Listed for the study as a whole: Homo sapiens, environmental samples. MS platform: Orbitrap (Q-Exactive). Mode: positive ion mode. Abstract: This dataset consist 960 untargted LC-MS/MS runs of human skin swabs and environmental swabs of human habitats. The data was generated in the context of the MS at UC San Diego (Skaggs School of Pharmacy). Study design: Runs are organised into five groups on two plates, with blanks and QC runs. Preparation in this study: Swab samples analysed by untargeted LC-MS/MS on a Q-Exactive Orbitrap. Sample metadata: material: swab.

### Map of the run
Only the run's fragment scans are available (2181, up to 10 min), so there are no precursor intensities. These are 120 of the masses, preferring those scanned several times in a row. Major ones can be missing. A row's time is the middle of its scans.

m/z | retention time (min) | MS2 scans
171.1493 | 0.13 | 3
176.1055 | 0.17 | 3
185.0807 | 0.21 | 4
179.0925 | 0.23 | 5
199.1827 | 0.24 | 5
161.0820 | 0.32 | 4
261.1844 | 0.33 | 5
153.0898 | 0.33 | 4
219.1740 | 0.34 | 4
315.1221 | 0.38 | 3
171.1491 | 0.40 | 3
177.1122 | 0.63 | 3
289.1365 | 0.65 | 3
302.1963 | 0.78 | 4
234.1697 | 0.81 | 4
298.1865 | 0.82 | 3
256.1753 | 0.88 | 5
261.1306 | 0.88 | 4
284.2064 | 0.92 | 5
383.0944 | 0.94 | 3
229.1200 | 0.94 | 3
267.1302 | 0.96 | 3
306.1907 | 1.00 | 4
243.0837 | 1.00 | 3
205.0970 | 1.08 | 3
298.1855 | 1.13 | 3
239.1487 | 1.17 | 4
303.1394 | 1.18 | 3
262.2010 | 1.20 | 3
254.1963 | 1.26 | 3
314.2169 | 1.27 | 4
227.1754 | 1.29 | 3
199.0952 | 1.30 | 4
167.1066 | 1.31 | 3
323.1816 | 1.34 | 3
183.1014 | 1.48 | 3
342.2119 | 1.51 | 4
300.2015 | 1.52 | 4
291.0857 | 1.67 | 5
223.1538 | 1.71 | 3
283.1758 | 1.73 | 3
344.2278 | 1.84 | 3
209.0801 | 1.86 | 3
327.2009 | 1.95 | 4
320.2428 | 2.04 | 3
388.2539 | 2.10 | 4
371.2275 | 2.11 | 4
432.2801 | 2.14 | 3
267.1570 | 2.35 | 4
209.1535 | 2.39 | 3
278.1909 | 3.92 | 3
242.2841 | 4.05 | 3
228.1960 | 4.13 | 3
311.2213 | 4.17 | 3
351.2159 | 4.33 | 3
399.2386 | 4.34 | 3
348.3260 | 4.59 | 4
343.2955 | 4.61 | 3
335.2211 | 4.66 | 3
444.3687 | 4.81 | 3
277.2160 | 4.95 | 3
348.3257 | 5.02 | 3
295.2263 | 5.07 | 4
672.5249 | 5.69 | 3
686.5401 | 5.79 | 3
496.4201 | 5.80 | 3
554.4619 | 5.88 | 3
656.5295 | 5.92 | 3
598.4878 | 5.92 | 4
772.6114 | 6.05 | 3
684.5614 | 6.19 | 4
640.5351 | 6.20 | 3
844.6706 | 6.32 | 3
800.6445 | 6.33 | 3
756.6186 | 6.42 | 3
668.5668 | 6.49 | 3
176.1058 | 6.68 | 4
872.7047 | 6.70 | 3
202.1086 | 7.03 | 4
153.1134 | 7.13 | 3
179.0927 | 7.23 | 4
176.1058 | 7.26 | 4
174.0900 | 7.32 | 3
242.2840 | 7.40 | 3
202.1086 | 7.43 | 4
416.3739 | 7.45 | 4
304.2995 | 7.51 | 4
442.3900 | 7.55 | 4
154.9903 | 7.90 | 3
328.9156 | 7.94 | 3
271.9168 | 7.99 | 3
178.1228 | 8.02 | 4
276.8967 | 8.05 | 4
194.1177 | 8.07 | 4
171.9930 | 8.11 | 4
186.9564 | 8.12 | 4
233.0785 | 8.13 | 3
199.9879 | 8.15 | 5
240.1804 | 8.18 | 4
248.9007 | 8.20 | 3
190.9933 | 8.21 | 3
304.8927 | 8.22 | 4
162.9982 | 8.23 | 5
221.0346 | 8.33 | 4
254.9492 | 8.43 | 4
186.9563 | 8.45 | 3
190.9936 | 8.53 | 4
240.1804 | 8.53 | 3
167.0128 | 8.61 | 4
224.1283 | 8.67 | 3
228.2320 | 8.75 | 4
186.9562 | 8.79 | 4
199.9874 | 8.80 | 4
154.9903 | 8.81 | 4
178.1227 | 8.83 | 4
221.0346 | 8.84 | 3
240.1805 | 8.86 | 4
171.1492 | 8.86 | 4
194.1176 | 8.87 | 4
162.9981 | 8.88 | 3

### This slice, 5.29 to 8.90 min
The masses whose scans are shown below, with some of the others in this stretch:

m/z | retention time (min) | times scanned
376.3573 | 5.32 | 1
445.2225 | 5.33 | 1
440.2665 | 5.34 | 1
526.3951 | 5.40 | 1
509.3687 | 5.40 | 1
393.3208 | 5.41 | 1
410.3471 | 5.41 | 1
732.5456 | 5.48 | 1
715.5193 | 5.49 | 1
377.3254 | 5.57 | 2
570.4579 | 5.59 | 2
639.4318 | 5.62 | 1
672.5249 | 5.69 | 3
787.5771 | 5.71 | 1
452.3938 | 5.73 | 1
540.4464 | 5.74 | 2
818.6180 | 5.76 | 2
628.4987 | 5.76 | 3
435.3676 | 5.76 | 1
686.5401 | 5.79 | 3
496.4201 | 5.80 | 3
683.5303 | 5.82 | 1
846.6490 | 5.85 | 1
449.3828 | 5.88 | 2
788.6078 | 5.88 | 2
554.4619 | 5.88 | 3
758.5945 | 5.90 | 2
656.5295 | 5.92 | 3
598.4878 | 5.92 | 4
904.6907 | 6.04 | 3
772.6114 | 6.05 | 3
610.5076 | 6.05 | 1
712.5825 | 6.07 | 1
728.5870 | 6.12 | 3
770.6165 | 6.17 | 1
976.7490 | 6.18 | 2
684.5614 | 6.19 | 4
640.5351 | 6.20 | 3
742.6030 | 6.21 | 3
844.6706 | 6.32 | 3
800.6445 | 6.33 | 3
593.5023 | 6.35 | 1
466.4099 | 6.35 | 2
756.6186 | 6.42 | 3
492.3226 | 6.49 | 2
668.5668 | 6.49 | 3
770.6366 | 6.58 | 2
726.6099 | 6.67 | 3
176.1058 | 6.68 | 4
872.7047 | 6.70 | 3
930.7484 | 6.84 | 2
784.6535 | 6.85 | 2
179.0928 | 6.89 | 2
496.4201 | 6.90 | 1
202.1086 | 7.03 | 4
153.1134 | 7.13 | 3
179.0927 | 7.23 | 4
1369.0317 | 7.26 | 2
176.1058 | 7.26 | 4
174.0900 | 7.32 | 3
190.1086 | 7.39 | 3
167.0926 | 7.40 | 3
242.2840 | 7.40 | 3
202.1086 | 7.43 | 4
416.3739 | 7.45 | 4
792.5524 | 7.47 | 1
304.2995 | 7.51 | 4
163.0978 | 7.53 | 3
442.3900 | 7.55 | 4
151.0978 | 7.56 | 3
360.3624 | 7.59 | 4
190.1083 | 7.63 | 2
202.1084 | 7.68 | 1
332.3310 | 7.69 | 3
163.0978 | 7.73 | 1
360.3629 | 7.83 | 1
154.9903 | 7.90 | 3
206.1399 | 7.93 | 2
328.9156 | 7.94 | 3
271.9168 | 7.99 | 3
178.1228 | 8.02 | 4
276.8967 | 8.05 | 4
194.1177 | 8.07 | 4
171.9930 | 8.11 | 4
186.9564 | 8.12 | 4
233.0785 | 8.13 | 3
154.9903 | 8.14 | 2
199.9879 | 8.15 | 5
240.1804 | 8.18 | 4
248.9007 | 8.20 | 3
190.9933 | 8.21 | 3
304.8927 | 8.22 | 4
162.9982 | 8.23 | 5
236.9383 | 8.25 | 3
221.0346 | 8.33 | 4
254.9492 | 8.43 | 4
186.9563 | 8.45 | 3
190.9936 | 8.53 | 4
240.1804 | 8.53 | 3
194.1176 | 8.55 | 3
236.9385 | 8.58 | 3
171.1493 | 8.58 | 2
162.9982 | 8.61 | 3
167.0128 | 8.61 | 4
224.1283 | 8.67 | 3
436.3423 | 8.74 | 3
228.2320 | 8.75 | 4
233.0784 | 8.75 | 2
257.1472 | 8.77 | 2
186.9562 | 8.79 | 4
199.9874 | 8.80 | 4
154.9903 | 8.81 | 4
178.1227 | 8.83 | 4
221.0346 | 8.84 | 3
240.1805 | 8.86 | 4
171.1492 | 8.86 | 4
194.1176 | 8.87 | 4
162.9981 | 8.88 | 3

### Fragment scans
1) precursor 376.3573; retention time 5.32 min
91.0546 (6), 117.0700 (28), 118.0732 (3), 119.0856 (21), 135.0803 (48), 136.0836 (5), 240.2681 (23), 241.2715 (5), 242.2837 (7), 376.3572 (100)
The ion is C25H46NO+. Confidence 1.00.
Chance of each structure for C25H46NO [M]+:
0.13 [2-(1-hydroxyethyl)phenyl]methyl-dimethyl-tetradecylazanium, CCCCCCCCCCCCCC[N+](C)(C)Cc1ccccc1C(C)O
0.87 other
Assigned peaks:
m/z 91.0546 C7H7+
m/z 117.0700 C9H9+
m/z 119.0856 C9H11+
m/z 135.0803 C9H11O+
m/z 240.2681 C16H34N+ loss of C9H12O
m/z 242.2837 C16H36N+ loss of C9H10O
m/z 376.3572 C25H46NO+ precursor

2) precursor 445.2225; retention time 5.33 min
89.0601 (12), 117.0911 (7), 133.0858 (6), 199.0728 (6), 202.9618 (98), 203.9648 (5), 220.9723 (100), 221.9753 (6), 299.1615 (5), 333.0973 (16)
[M+Na]+ of C20H38O7S, probably Docusate, CCCCC(CC)COC(=O)CC(C(=O)OCC(CC)CCCC)S(=O)(=O)O. Confidence 0.71. Likely class: Fatty Acyls.
Chance of each structure for C20H38O7S [M+Na]+:
0.71 Docusate, CCCCC(CC)COC(=O)CC(C(=O)OCC(CC)CCCC)S(=O)(=O)O
0.06 1,4-dioctoxy-1,4-dioxobutane-2-sulfonic acid, CCCCCCCCOC(=O)CC(C(=O)OCCCCCCCC)S(=O)(=O)O
0.23 other
Assigned peaks:
m/z 89.0601 C4H9O2+
m/z 117.0911 C6H13O2+
m/z 202.9618 C4H4NaO6S+
m/z 220.9723 C4H6NaO7S+
m/z 333.0973 C12H22NaO7S+ loss of C8H16

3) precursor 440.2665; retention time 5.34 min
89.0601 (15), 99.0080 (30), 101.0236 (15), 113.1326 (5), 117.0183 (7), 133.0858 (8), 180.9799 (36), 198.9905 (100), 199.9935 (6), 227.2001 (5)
Comes out with scan 2, and together they fit one molecule, C20H38O7S, as [M+Na]+ there and [M+NH4]+ here. The ion is then C20H42NO7S+.
Chance of each structure for C20H38O7S [M+NH4]+:
0.07 Docusate, CCCCC(CC)COC(=O)CC(C(=O)OCC(CC)CCCC)S(=O)(=O)O
0.03 4-(5,8-diethyldodecan-6-yloxy)-4-oxo-3-sulfobutanoic acid, CCCCC(CC)CC(OC(=O)C(CC(=O)O)S(=O)(=O)O)C(CC)CCCC
0.03 CCCCCC(C)(C)OC(=O)CC(C(=O)OC(C)(C)CCCCC)S(=O)(=O)O
0.87 other
Assigned peaks:
m/z 89.0601 C4H9O2+
m/z 99.0080 C4H3O3+
m/z 101.0236 C4H5O3+
m/z 113.1326 C8H17+
m/z 117.0183 C4H5O4+
m/z 180.9799 C4H5O6S+
m/z 198.9905 C4H7O7S+
m/z 227.2001 C14H27O2+

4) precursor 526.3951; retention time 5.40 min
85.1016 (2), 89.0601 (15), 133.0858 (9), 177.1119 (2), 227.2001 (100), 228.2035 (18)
Tentatively CCCCCCCCCCCC(=O)OCCOCCOCCOCCOCCOCCOCCO or a related isomer (C26H52O9, [M+NH4]+). Confidence 0.68.
Assigned peaks:
m/z 89.0601 C4H9O2+
m/z 227.2001 C14H27O2+

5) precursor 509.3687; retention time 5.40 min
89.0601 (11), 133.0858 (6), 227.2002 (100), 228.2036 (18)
Elutes with scan 4, and together they fit one molecule, C26H52O9, as [M+NH4]+ there and [M+H]+ here. The ion is then C26H53O9+.
Assigned peaks:
m/z 89.0601 C4H9O2+
m/z 227.2002 C14H27O2+

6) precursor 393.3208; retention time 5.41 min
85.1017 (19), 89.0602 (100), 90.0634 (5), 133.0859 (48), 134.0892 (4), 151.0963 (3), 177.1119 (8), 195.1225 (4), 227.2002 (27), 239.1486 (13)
C21H45O6+; most likely C21H44O6 as [M+H]+. No structure assigned. Confidence 0.99. Likely class: Organooxygen compounds.
Chance of each structure for C21H44O6 [M+H]+:
0.48 2-[2-[2-[2-(2-undecoxyethoxy)ethoxy]ethoxy]ethoxy]ethanol, CCCCCCCCCCCOCCOCCOCCOCCOCCO
0.07 CCCCCCCC(C)CCOCCOCCOCCOCCOCCO
0.05 CCCCCCCCC(C)COCCOCCOCCOCCOCCO
0.03 CCC(C)CCCCCCCOCCOCCOCCOCCOCCO
0.37 other
Assigned peaks:
m/z 85.1017 C6H13+
m/z 239.1486 C10H23O6+ loss of C11H22

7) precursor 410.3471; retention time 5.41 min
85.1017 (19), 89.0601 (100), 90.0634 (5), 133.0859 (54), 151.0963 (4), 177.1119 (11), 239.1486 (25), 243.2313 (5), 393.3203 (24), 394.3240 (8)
Comes out with scan 6, and together they fit one molecule, C21H44O6, as [M+H]+ there and [M+NH4]+ here. Tentatively 2-[2-[2-[2-(2-undecoxyethoxy)ethoxy]ethoxy]ethoxy]ethanol, CCCCCCCCCCCOCCOCCOCCOCCOCCO or a related isomer (C21H44O6, [M+NH4]+). Confidence 0.66.
Assigned peaks:
m/z 85.1017 C6H13+
m/z 151.0963 C6H15O4+
m/z 239.1486 C10H23O6+ loss of C11H25N
m/z 393.3203 C21H45O6+ loss of NH3

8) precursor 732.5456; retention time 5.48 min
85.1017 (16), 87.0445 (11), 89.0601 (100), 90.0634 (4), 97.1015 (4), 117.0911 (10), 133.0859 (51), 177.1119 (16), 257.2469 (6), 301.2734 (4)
Tentatively CCCCCCCCCCCCOCCOCCOCCOCCOCCOCCOCCOCCOCCOCCOCCOCCO or a related isomer (C36H74O13, [M+NH4]+). Confidence 0.55. Likely class: Organooxygen compounds.
Assigned peaks:
m/z 85.1017 C6H13+
m/z 87.0445 C4H7O2+
m/z 89.0601 C4H9O2+
m/z 97.1015 C7H13+
m/z 117.0911 C6H13O2+
m/z 177.1119 C8H17O4+
m/z 257.2469 C16H33O2+

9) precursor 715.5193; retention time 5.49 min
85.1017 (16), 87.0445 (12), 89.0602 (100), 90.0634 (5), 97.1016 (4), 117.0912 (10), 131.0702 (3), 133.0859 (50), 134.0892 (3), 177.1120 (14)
Elutes with scan 8, and the two masses fit one molecule, C36H74O13, as [M+NH4]+ there and [M+H]+ here. The ion is then C36H75O13+.
Assigned peaks:
m/z 85.1017 C6H13+
m/z 87.0445 C4H7O2+
m/z 89.0602 C4H9O2+
m/z 117.0912 C6H13O2+
m/z 177.1120 C8H17O4+

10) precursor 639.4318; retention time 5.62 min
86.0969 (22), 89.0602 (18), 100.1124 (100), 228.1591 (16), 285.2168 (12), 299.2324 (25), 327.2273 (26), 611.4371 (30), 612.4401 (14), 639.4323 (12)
C33H59N4O8+; most likely C33H58N4O8 as [M+H]+. No structure assigned. Confidence 0.97.
Assigned peaks:
m/z 86.0969 C5H12N+
m/z 100.1124 C6H14N+
m/z 228.1591 C12H22NO3+
m/z 285.2168 C15H29N2O3+
m/z 299.2324 C16H31N2O3+
m/z 327.2273 C17H31N2O4+
m/z 611.4371 C32H59N4O7+ loss of CO
m/z 639.4323 C33H59N4O8+ precursor

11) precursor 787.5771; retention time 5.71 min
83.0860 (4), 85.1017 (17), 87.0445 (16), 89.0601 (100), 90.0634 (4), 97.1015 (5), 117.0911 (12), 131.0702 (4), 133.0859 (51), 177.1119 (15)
Tentatively CCCCCCCCCCCCCCOCCOCCOCCOCCOCCOCCOCCOCCOCCOCCOCCOCCOCCO or a related isomer (C40H82O14, [M+H]+). Confidence 0.63. Likely class: Organooxygen compounds.
Assigned peaks:
m/z 85.1017 C6H13+
m/z 87.0445 C4H7O2+
m/z 89.0601 C4H9O2+
m/z 97.1015 C7H13+
m/z 117.0911 C6H13O2+
m/z 177.1119 C8H17O4+

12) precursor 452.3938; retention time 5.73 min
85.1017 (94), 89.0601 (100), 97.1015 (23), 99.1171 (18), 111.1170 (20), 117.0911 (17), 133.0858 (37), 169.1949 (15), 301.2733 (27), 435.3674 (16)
Tentatively CCCCCCCCCCCCCCOCCOCCOCCOCCOCCO or a related isomer (C24H50O6, [M+NH4]+). Confidence 0.52.
Assigned peaks:
m/z 85.1017 C6H13+
m/z 97.1015 C7H13+
m/z 99.1171 C7H15+
m/z 111.1170 C8H15+
m/z 117.0911 C6H13O2+
m/z 169.1949 C12H25+
m/z 435.3674 C24H51O6+ loss of NH3

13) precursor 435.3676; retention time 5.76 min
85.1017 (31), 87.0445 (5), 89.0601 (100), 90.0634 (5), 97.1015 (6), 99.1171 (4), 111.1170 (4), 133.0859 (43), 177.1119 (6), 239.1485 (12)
Appears at about the same time as scan 12, and together they fit one molecule, C24H50O6, as [M+NH4]+ there and [M+H]+ here. So this ion is probably C24H51O6+.
Assigned peaks:
m/z 85.1017 C6H13+
m/z 87.0445 C4H7O2+
m/z 97.1015 C7H13+
m/z 99.1171 C7H15+
m/z 111.1170 C8H15+
m/z 239.1485 C10H23O6+ loss of C14H28

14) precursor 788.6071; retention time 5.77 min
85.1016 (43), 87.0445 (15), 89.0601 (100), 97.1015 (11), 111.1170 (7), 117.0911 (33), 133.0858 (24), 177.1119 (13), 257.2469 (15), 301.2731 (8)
C40H86NO13+; most likely C40H82O13 as [M+NH4]+. No structure assigned. Confidence 0.94.
Assigned peaks:
m/z 85.1016 C6H13+
m/z 87.0445 C4H7O2+
m/z 89.0601 C4H9O2+
m/z 97.1015 C7H13+
m/z 111.1170 C8H15+
m/z 117.0911 C6H13O2+
m/z 177.1119 C8H17O4+
m/z 257.2469 C16H33O2+
m/z 301.2731 C18H37O3+

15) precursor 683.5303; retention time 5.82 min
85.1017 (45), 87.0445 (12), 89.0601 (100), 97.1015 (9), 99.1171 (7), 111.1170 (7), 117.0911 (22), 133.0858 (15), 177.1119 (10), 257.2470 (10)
The ion is C36H75O11+. Confidence 0.96.
Assigned peaks:
m/z 85.1017 C6H13+
m/z 87.0445 C4H7O2+
m/z 89.0601 C4H9O2+
m/z 97.1015 C7H13+
m/z 99.1171 C7H15+
m/z 111.1170 C8H15+
m/z 117.0911 C6H13O2+
m/z 177.1119 C8H17O4+
m/z 257.2470 C16H33O2+

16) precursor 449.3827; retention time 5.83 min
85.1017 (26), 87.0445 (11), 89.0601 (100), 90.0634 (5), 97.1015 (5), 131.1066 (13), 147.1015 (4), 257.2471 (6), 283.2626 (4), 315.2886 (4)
C25H53O6+; most likely C25H52O6 as [M+H]+. No structure assigned. Confidence 0.91.
Assigned peaks:
m/z 85.1017 C6H13+
m/z 87.0445 C4H7O2+
m/z 97.1015 C7H13+
m/z 131.1066 C7H15O2+
m/z 257.2471 C16H33O2+ loss of C9H20O4
m/z 315.2886 C19H39O3+ loss of C6H14O3

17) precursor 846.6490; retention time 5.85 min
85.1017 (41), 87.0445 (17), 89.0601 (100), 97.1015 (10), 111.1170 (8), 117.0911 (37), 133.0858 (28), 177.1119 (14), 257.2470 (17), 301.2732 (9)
C43H92NO14+; most likely C43H88O14 as [M+NH4]+. No structure assigned. Confidence 0.92.
Assigned peaks:
m/z 85.1017 C6H13+
m/z 87.0445 C4H7O2+
m/z 89.0601 C4H9O2+
m/z 97.1015 C7H13+
m/z 111.1170 C8H15+
m/z 117.0911 C6H13O2+
m/z 177.1119 C8H17O4+
m/z 257.2470 C16H33O2+
m/z 301.2732 C18H37O3+

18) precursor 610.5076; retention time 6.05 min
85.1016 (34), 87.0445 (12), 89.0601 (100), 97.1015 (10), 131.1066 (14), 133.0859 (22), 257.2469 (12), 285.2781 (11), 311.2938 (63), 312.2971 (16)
By mass alone: 97.1015 C7H13+, 89.0601 C4H9O2+, 87.0445 C4H7O2+, 85.1016 C6H13+.

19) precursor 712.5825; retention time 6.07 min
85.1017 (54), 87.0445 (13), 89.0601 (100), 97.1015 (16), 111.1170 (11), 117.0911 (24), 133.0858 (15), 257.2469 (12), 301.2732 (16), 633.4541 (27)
By mass alone: 111.1170 C8H15+, 97.1015 C7H13+, 89.0601 C4H9O2+, 87.0445 C4H7O2+, 85.1017 C6H13+.

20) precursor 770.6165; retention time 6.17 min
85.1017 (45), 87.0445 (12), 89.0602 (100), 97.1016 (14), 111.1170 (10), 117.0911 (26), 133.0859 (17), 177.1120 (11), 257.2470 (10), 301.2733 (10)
By mass alone: 111.1170 C8H15+, 97.1016 C7H13+, 89.0602 C4H9O2+, 87.0445 C4H7O2+, 85.1017 C6H13+.

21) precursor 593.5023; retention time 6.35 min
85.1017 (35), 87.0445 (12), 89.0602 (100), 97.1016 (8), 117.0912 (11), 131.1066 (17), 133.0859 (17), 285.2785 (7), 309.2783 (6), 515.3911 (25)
C33H69O8+; most likely C33H68O8 as [M+H]+. No structure assigned. Confidence 0.84. Likely class: Organooxygen compounds.
Chance of each structure for C33H68O8 [M+H]+:
0.10 CCCCCCCCCCCCCCCOCC(C)OCC(C)OCC(C)OCC(C)OCCOCCOCCO
0.09 CCCCCCCCCCCCCCOCC(C)OCC(C)OCC(C)OCC(C)OCC(C)OCCOCCO
0.81 other
Assigned peaks:
m/z 85.1017 C6H13+
m/z 87.0445 C4H7O2+
m/z 97.1016 C7H13+
m/z 117.0912 C6H13O2+
m/z 131.1066 C7H15O2+
m/z 285.2785 C18H37O2+
m/z 309.2783 C20H37O2+

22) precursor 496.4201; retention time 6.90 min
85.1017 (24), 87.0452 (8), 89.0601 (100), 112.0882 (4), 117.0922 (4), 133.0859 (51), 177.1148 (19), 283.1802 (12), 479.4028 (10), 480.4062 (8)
Tentatively 3,6,9,12,15,18-Hexaoxadotriacontan-1-ol, CCCCCCCCCCCCCCOCCOCCOCCOCCOCCOCCO or a related isomer (C26H54O7, [M+NH4]+). Confidence 0.58.
Assigned peaks:
m/z 85.1017 C6H13+

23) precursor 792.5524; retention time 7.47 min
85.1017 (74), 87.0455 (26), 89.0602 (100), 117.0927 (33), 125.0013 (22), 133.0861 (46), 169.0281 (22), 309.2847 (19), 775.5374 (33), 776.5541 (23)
By mass alone: 89.0602 C4H9O2+, 85.1017 C6H13+.

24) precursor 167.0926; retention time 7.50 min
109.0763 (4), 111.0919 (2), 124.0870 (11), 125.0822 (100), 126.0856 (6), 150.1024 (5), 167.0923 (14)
The ion is C7H11N4O+. Confidence 0.98. Likely class: Organonitrogen compounds.
Assigned peaks:
m/z 124.0870 C6H10N3+ loss of HNCO
m/z 125.0822 C5H9N4+ loss of C2H2O
m/z 167.0923 C7H11N4O+ precursor

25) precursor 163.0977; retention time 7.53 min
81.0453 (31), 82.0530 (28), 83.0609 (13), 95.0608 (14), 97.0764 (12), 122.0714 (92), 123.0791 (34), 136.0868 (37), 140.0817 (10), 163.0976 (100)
The ion is C8H11N4+. Confidence 1.00.
Assigned peaks:
m/z 81.0453 C4H5N2+ loss of C4H6N2
m/z 83.0609 C4H7N2+ loss of C4H4N2
m/z 95.0608 C5H7N2+ loss of C3H4N2
m/z 97.0764 C5H9N2+ loss of C3H2N2
m/z 122.0714 C6H8N3+ loss of C2H3N
m/z 123.0791 C6H9N3+•
m/z 136.0868 C7H10N3+ loss of HCN
m/z 163.0976 C8H11N4+ precursor

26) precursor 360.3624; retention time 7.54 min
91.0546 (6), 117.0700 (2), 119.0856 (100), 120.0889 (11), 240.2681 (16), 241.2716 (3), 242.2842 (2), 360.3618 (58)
The ion is C25H46N+. Confidence 0.99.
Assigned peaks:
m/z 91.0546 C7H7+
m/z 119.0856 C9H11+
m/z 240.2681 C16H34N+ loss of C9H12
m/z 360.3618 C25H46N+ precursor

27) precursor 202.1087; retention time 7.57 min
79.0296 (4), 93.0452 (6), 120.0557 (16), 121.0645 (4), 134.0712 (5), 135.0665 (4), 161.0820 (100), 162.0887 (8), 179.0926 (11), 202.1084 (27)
The ion is C10H12N5+. Confidence 0.99.
Assigned peaks:
m/z 79.0296 C4H3N2+ loss of C6H9N3
m/z 93.0452 C5H5N2+ loss of C5H7N3
m/z 120.0557 C6H6N3+ loss of C4H6N2
m/z 134.0712 C7H8N3+ loss of C3H4N2
m/z 161.0820 C8H9N4+ loss of C2H3N
m/z 202.1084 C10H12N5+ precursor

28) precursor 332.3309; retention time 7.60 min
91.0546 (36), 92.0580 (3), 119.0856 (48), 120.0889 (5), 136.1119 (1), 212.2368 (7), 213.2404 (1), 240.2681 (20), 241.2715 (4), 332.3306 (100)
The ion is C23H42N+. Confidence 1.00.
Assigned peaks:
m/z 91.0546 C7H7+
m/z 119.0856 C9H11+
m/z 212.2368 C14H30N+ loss of C9H12
m/z 240.2681 C16H34N+ loss of C7H8
m/z 332.3306 C23H42N+ precursor

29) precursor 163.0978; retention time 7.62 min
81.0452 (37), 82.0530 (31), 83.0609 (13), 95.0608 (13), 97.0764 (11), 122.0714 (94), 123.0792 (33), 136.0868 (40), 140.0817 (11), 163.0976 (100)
The ion is C8H11N4+. Confidence 1.00.
Assigned peaks:
m/z 81.0452 C4H5N2+ loss of C4H6N2
m/z 83.0609 C4H7N2+ loss of C4H4N2
m/z 95.0608 C5H7N2+ loss of C3H4N2
m/z 97.0764 C5H9N2+ loss of C3H2N2
m/z 122.0714 C6H8N3+ loss of C2H3N
m/z 123.0792 C6H9N3+•
m/z 136.0868 C7H10N3+ loss of HCN
m/z 163.0976 C8H11N4+ precursor

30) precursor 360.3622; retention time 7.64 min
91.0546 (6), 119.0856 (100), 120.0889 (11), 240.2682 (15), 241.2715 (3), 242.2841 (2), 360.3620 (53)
The ion is C25H46N+. Confidence 0.99.
Assigned peaks:
m/z 91.0546 C7H7+
m/z 119.0856 C9H11+
m/z 240.2682 C16H34N+ loss of C9H12
m/z 360.3620 C25H46N+ precursor

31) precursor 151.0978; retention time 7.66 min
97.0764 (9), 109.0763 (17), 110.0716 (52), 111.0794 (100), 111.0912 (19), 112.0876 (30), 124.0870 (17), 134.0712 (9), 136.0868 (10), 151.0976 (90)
The ion is C7H11N4+. Confidence 0.99.
Assigned peaks:
m/z 97.0764 C5H9N2+ loss of C2H2N2
m/z 109.0763 C6H9N2+ loss of CH2N2
m/z 110.0716 C5H8N3+ loss of C2H3N
m/z 111.0912 C6H11N2+ loss of CN2
m/z 112.0876 C5H10N3+ loss of C2HN
m/z 124.0870 C6H10N3+ loss of HCN
m/z 134.0712 C7H8N3+ loss of NH3
m/z 151.0976 C7H11N4+ precursor

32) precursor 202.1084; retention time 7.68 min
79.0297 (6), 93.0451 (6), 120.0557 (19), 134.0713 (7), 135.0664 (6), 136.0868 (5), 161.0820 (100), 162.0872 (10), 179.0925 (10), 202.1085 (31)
The ion is C10H12N5+. Confidence 0.99.
Assigned peaks:
m/z 79.0297 C4H3N2+ loss of C6H9N3
m/z 93.0451 C5H5N2+ loss of C5H7N3
m/z 120.0557 C6H6N3+ loss of C4H6N2
m/z 134.0713 C7H8N3+ loss of C3H4N2
m/z 135.0664 C6H7N4+ loss of C4H5N
m/z 136.0868 C7H10N3+ loss of C3H2N2
m/z 161.0820 C8H9N4+ loss of C2H3N
m/z 202.1085 C10H12N5+ precursor

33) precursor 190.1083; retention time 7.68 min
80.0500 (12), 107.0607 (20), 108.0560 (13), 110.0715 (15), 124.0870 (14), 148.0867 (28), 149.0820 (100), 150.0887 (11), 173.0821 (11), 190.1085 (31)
The ion is C9H12N5+. Confidence 0.97.
Assigned peaks:
m/z 80.0500 C5H6N+ loss of C4H6N4
m/z 107.0607 C6H7N2+ loss of C3H5N3
m/z 108.0560 C5H6N3+ loss of C4H6N2
m/z 110.0715 C5H8N3+ loss of C4H4N2
m/z 124.0870 C6H10N3+ loss of C3H2N2
m/z 148.0867 C8H10N3+ loss of CH2N2
m/z 149.0820 C7H9N4+ loss of C2H3N
m/z 173.0821 C9H9N4+ loss of NH3
m/z 190.1085 C9H12N5+ precursor

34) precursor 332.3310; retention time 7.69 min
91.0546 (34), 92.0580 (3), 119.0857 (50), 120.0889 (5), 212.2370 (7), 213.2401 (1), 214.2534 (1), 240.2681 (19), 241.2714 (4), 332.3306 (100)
The ion is C23H42N+. Confidence 1.00.
Assigned peaks:
m/z 91.0546 C7H7+
m/z 119.0857 C9H11+
m/z 212.2370 C14H30N+ loss of C9H12
m/z 240.2681 C16H34N+ loss of C7H8
m/z 332.3306 C23H42N+ precursor

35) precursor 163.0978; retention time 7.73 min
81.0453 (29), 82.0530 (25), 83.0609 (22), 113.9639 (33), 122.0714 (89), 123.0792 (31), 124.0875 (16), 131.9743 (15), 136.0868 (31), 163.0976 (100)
The ion is C8H11N4+. Confidence 0.95.
Assigned peaks:
m/z 81.0453 C4H5N2+ loss of C4H6N2
m/z 83.0609 C4H7N2+ loss of C4H4N2
m/z 122.0714 C6H8N3+ loss of C2H3N
m/z 123.0792 C6H9N3+•
m/z 124.0875 C6H10N3+ loss of C2HN
m/z 136.0868 C7H10N3+ loss of HCN
m/z 163.0976 C8H11N4+ precursor

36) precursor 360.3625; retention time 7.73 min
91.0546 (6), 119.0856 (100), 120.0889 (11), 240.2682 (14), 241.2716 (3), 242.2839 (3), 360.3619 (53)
The ion is C25H46N+. Confidence 0.99.
Assigned peaks:
m/z 91.0546 C7H7+
m/z 119.0856 C9H11+
m/z 240.2682 C16H34N+ loss of C9H12
m/z 360.3619 C25H46N+ precursor

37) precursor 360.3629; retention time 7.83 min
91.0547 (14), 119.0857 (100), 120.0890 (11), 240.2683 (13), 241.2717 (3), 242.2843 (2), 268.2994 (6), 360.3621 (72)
The ion is C25H46N+. Confidence 0.99.
Assigned peaks:
m/z 91.0547 C7H7+
m/z 119.0857 C9H11+
m/z 240.2683 C16H34N+ loss of C9H12
m/z 268.2994 C18H38N+ loss of C7H8
m/z 360.3621 C25H46N+ precursor

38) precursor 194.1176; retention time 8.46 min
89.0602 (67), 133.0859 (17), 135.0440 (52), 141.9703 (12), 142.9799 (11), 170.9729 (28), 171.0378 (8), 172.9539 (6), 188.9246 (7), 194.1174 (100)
The ion is C11H16NO2+. Confidence 0.90.
Assigned peaks:
m/z 135.0440 C8H7O2+ loss of C3H9N
m/z 194.1174 C11H16NO2+ precursor

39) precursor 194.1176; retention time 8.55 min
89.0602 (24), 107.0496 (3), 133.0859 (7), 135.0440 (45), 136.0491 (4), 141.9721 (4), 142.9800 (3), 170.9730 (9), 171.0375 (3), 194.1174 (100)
The ion is C11H16NO2+. Confidence 0.99.
Assigned peaks:
m/z 107.0496 C7H7O+ loss of C4H9NO
m/z 135.0440 C8H7O2+ loss of C3H9N
m/z 194.1174 C11H16NO2+ precursor

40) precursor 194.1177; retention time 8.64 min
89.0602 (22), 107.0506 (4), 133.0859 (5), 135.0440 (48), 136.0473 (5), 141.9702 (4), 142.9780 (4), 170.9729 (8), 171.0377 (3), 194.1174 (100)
The ion is C11H16NO2+. Confidence 0.99.
Assigned peaks:
m/z 135.0440 C8H7O2+ loss of C3H9N
m/z 194.1174 C11H16NO2+ precursor

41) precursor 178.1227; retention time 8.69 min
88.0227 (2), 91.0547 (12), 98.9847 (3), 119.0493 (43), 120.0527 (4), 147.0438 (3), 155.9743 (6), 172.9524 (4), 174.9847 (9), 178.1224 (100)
The ion is C11H16NO+. Confidence 1.00.
Assigned peaks:
m/z 91.0547 C7H7+ loss of C4H9NO
m/z 119.0493 C8H7O+ loss of C3H9N
m/z 178.1224 C11H16NO+ precursor

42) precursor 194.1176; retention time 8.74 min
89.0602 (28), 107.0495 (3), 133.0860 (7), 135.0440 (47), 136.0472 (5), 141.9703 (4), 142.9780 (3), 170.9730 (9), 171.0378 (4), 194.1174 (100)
The ion is C11H16NO2+. Confidence 0.99.
Assigned peaks:
m/z 107.0495 C7H7O+ loss of C4H9NO
m/z 135.0440 C8H7O2+ loss of C3H9N
m/z 194.1174 C11H16NO2+ precursor

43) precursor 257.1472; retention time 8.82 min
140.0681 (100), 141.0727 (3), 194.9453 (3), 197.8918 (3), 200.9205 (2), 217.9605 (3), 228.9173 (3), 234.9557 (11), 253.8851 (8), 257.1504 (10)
The ion is C10H22N2NaO4+. Confidence 0.96.
Assigned peaks:
m/z 140.0681 C5H11NNaO2+ loss of C5H11NO2
m/z 257.1504 C10H22N2NaO4+ precursor

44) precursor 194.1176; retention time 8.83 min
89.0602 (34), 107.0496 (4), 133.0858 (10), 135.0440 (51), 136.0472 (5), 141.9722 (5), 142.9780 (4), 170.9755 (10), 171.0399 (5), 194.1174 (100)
The ion is C11H16NO2+. Confidence 0.90.
Assigned peaks:
m/z 107.0496 C7H7O+ loss of C4H9NO
m/z 135.0440 C8H7O2+ loss of C3H9N
m/z 194.1174 C11H16NO2+ precursor

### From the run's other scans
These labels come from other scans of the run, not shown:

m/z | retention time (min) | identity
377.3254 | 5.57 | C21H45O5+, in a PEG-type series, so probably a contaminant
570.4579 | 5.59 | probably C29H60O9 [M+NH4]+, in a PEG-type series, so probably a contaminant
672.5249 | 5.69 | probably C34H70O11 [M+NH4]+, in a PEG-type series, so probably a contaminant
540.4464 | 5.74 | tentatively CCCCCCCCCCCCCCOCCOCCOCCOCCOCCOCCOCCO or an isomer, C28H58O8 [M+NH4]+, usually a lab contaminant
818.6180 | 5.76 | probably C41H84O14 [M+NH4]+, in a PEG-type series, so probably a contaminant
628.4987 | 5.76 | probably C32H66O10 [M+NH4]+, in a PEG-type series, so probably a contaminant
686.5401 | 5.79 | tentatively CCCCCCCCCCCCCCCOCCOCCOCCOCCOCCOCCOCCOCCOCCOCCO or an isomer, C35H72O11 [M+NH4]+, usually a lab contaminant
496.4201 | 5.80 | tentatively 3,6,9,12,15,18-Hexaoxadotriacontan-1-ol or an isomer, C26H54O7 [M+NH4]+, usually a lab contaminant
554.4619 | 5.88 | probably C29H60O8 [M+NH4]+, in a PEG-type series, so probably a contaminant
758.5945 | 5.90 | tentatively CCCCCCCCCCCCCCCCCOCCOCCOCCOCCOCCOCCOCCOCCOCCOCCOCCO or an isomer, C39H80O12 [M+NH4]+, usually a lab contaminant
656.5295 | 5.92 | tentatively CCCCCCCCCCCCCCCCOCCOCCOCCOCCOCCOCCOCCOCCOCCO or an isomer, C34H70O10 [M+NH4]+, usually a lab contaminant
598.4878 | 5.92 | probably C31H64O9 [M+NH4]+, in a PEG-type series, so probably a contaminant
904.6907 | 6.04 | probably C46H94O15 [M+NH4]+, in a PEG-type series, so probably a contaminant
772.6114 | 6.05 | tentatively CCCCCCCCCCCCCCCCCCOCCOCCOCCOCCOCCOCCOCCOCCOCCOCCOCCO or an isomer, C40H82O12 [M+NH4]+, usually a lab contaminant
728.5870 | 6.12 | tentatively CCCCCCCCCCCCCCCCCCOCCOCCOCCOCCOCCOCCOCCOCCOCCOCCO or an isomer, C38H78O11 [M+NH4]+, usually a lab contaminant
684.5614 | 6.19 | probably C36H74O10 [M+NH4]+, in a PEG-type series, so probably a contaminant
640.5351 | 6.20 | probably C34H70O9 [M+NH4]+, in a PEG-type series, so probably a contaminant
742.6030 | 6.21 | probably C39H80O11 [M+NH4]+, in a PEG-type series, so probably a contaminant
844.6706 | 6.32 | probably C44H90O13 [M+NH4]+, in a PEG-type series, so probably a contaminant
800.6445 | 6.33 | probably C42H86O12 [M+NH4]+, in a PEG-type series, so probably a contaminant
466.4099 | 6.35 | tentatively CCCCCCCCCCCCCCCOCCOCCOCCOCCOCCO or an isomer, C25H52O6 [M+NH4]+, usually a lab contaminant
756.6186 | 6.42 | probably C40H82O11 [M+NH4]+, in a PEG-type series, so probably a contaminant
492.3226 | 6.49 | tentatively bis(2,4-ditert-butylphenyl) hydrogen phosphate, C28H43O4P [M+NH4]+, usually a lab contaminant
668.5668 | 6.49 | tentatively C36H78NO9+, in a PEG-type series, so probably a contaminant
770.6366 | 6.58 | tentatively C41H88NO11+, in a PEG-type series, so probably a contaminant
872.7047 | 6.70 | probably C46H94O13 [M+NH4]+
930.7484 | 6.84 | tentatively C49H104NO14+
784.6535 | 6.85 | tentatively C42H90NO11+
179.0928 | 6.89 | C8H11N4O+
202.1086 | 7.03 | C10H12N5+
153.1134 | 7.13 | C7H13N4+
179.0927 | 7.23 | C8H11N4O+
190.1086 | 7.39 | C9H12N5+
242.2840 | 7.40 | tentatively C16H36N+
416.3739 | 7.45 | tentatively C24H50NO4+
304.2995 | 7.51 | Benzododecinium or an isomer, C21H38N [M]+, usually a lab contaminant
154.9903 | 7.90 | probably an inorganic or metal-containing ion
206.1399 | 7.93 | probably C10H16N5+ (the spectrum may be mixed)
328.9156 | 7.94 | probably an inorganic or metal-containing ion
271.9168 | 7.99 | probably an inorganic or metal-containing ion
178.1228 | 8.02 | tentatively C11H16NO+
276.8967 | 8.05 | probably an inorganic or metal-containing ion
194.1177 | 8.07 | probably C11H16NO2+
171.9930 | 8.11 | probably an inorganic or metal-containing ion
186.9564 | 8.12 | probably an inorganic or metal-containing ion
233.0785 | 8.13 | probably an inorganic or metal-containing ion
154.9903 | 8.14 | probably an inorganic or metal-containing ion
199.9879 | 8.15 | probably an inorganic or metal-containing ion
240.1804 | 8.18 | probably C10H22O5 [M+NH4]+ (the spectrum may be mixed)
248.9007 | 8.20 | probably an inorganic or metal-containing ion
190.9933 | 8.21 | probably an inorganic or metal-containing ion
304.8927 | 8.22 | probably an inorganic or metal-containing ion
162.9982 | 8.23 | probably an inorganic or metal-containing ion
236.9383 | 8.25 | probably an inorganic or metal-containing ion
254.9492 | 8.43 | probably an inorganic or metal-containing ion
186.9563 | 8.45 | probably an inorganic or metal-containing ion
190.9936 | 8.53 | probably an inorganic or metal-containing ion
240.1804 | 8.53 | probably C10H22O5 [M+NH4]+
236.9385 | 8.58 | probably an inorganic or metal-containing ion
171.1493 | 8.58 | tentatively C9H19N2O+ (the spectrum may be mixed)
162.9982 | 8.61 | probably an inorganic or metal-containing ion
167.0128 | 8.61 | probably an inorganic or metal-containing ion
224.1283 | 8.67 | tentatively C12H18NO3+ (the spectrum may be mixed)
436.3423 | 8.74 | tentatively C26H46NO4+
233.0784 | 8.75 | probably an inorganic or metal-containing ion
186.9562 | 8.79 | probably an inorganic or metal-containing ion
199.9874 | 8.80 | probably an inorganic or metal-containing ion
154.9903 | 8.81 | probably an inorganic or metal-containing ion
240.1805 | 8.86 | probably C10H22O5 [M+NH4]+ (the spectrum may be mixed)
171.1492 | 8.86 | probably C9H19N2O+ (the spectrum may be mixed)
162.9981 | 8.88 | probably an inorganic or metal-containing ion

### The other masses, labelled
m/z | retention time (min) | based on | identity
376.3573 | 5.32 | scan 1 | C25H46NO+
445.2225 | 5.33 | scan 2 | likely Docusate, C20H38O7S [M+Na]+, usually a lab contaminant
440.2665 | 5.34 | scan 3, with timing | probably [M+NH4]+ of the molecule that gives 445.2225 (likely Docusate), usually a lab contaminant
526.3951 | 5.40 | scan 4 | tentatively CCCCCCCCCCCC(=O)OCCOCCOCCOCCOCCOCCOCCO or an isomer, C26H52O9 [M+NH4]+, usually a lab contaminant
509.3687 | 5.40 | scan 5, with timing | probably [M+H]+ of the molecule that gives 526.3951 (tentatively CCCCCCCCCCCC(=O)OCCOCCOCCOCCOCCOCCOCCO or an isomer), usually a lab contaminant
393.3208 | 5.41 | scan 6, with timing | probably [M+H]+ of the molecule that gives 410.3471 (C21H44O6), usually a lab contaminant
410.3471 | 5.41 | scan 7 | tentatively 2-[2-[2-[2-(2-undecoxyethoxy)ethoxy]ethoxy]ethoxy]ethanol or an isomer, C21H44O6 [M+NH4]+, usually a lab contaminant
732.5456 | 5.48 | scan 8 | tentatively CCCCCCCCCCCCOCCOCCOCCOCCOCCOCCOCCOCCOCCOCCOCCOCCO or an isomer, C36H74O13 [M+NH4]+, usually a lab contaminant
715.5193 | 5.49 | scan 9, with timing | probably [M+H]+ of the molecule that gives 732.5456 (C36H74O13), usually a lab contaminant
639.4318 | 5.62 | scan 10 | probably C33H58N4O8 [M+H]+
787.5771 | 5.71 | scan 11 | tentatively CCCCCCCCCCCCCCOCCOCCOCCOCCOCCOCCOCCOCCOCCOCCOCCOCCOCCO or an isomer, C40H82O14 [M+H]+, usually a lab contaminant
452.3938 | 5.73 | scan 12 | tentatively CCCCCCCCCCCCCCOCCOCCOCCOCCOCCO or an isomer, C24H50O6 [M+NH4]+, usually a lab contaminant
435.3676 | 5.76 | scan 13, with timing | probably [M+H]+ of the molecule that gives 452.3938 (tentatively CCCCCCCCCCCCCCOCCOCCOCCOCCOCCO or an isomer), usually a lab contaminant
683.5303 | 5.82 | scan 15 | C36H75O11+, in a PEG-type series, so probably a contaminant
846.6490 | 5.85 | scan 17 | probably C43H88O14 [M+NH4]+, in a PEG-type series, so probably a contaminant
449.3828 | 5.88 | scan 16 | probably C25H52O6 [M+H]+, in a PEG-type series, so probably a contaminant
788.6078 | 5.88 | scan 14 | probably C40H82O13 [M+NH4]+, in a PEG-type series, so probably a contaminant
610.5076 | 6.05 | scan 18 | no label
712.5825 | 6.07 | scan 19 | no label
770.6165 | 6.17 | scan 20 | no label
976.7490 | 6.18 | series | likely an ethoxylated polymer, in a series 44.026 Da apart in neutral mass
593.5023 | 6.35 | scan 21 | probably C33H68O8 [M+H]+
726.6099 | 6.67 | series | likely an ethoxylated polymer, in a series 44.026 Da apart in neutral mass
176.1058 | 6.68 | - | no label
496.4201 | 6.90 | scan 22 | tentatively 3,6,9,12,15,18-Hexaoxadotriacontan-1-ol or an isomer, C26H54O7 [M+NH4]+, usually a lab contaminant
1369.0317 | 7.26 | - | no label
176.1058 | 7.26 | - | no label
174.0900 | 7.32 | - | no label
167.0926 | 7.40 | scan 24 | C7H11N4O+
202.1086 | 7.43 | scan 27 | C10H12N5+
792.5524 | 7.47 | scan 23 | no label
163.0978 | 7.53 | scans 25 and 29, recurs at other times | C8H11N4+ (perhaps background, or a peak's tail)
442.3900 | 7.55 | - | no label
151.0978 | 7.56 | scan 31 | C7H11N4+
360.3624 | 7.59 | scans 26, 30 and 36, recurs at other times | C25H46N+ (perhaps background, or a peak's tail)
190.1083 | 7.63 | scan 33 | C9H12N5+
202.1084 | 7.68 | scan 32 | C10H12N5+
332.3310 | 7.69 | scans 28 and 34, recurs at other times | C23H42N+ (perhaps background, or a peak's tail)
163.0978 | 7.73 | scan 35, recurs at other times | C8H11N4+ (perhaps background, or a peak's tail)
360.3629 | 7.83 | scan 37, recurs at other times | C25H46N+ (perhaps background, or a peak's tail)
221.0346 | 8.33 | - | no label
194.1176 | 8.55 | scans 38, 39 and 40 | C11H16NO2+
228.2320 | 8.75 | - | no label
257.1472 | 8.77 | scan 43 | C10H22N2NaO4+
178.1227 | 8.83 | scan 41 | C11H16NO+
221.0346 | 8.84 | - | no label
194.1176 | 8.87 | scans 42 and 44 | C11H16NO2+

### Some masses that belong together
- At 5.33 min, 2 masses probably come from one molecule, likely Docusate (C20H38O7S), usually a lab contaminant: 445.2225 [M+Na]+ and 440.2665 [M+NH4]+.
- At 5.40 min, 2 masses probably come from one molecule, tentatively CCCCCCCCCCCC(=O)OCCOCCOCCOCCOCCOCCOCCO or an isomer (C26H52O9), usually a lab contaminant: 526.3951 [M+NH4]+ and 509.3687 [M+H]+.
- At 5.41 min, 2 masses probably come from one molecule, tentatively 2-[2-[2-[2-(2-undecoxyethoxy)ethoxy]ethoxy]ethoxy]ethanol or an isomer (C21H44O6), usually a lab contaminant: 410.3471 [M+NH4]+ and 393.3208 [M+H]+.
- At 5.48 min, 2 masses probably come from one molecule, tentatively CCCCCCCCCCCCOCCOCCOCCOCCOCCOCCOCCOCCOCCOCCOCCOCCO or an isomer (C36H74O13), usually a lab contaminant: 732.5456 [M+NH4]+ and 715.5193 [M+H]+.
- At 5.73 min, 2 masses probably come from one molecule, tentatively CCCCCCCCCCCCCCOCCOCCOCCOCCOCCO or an isomer (C24H50O6), usually a lab contaminant: 452.3938 [M+NH4]+ and 435.3676 [M+H]+.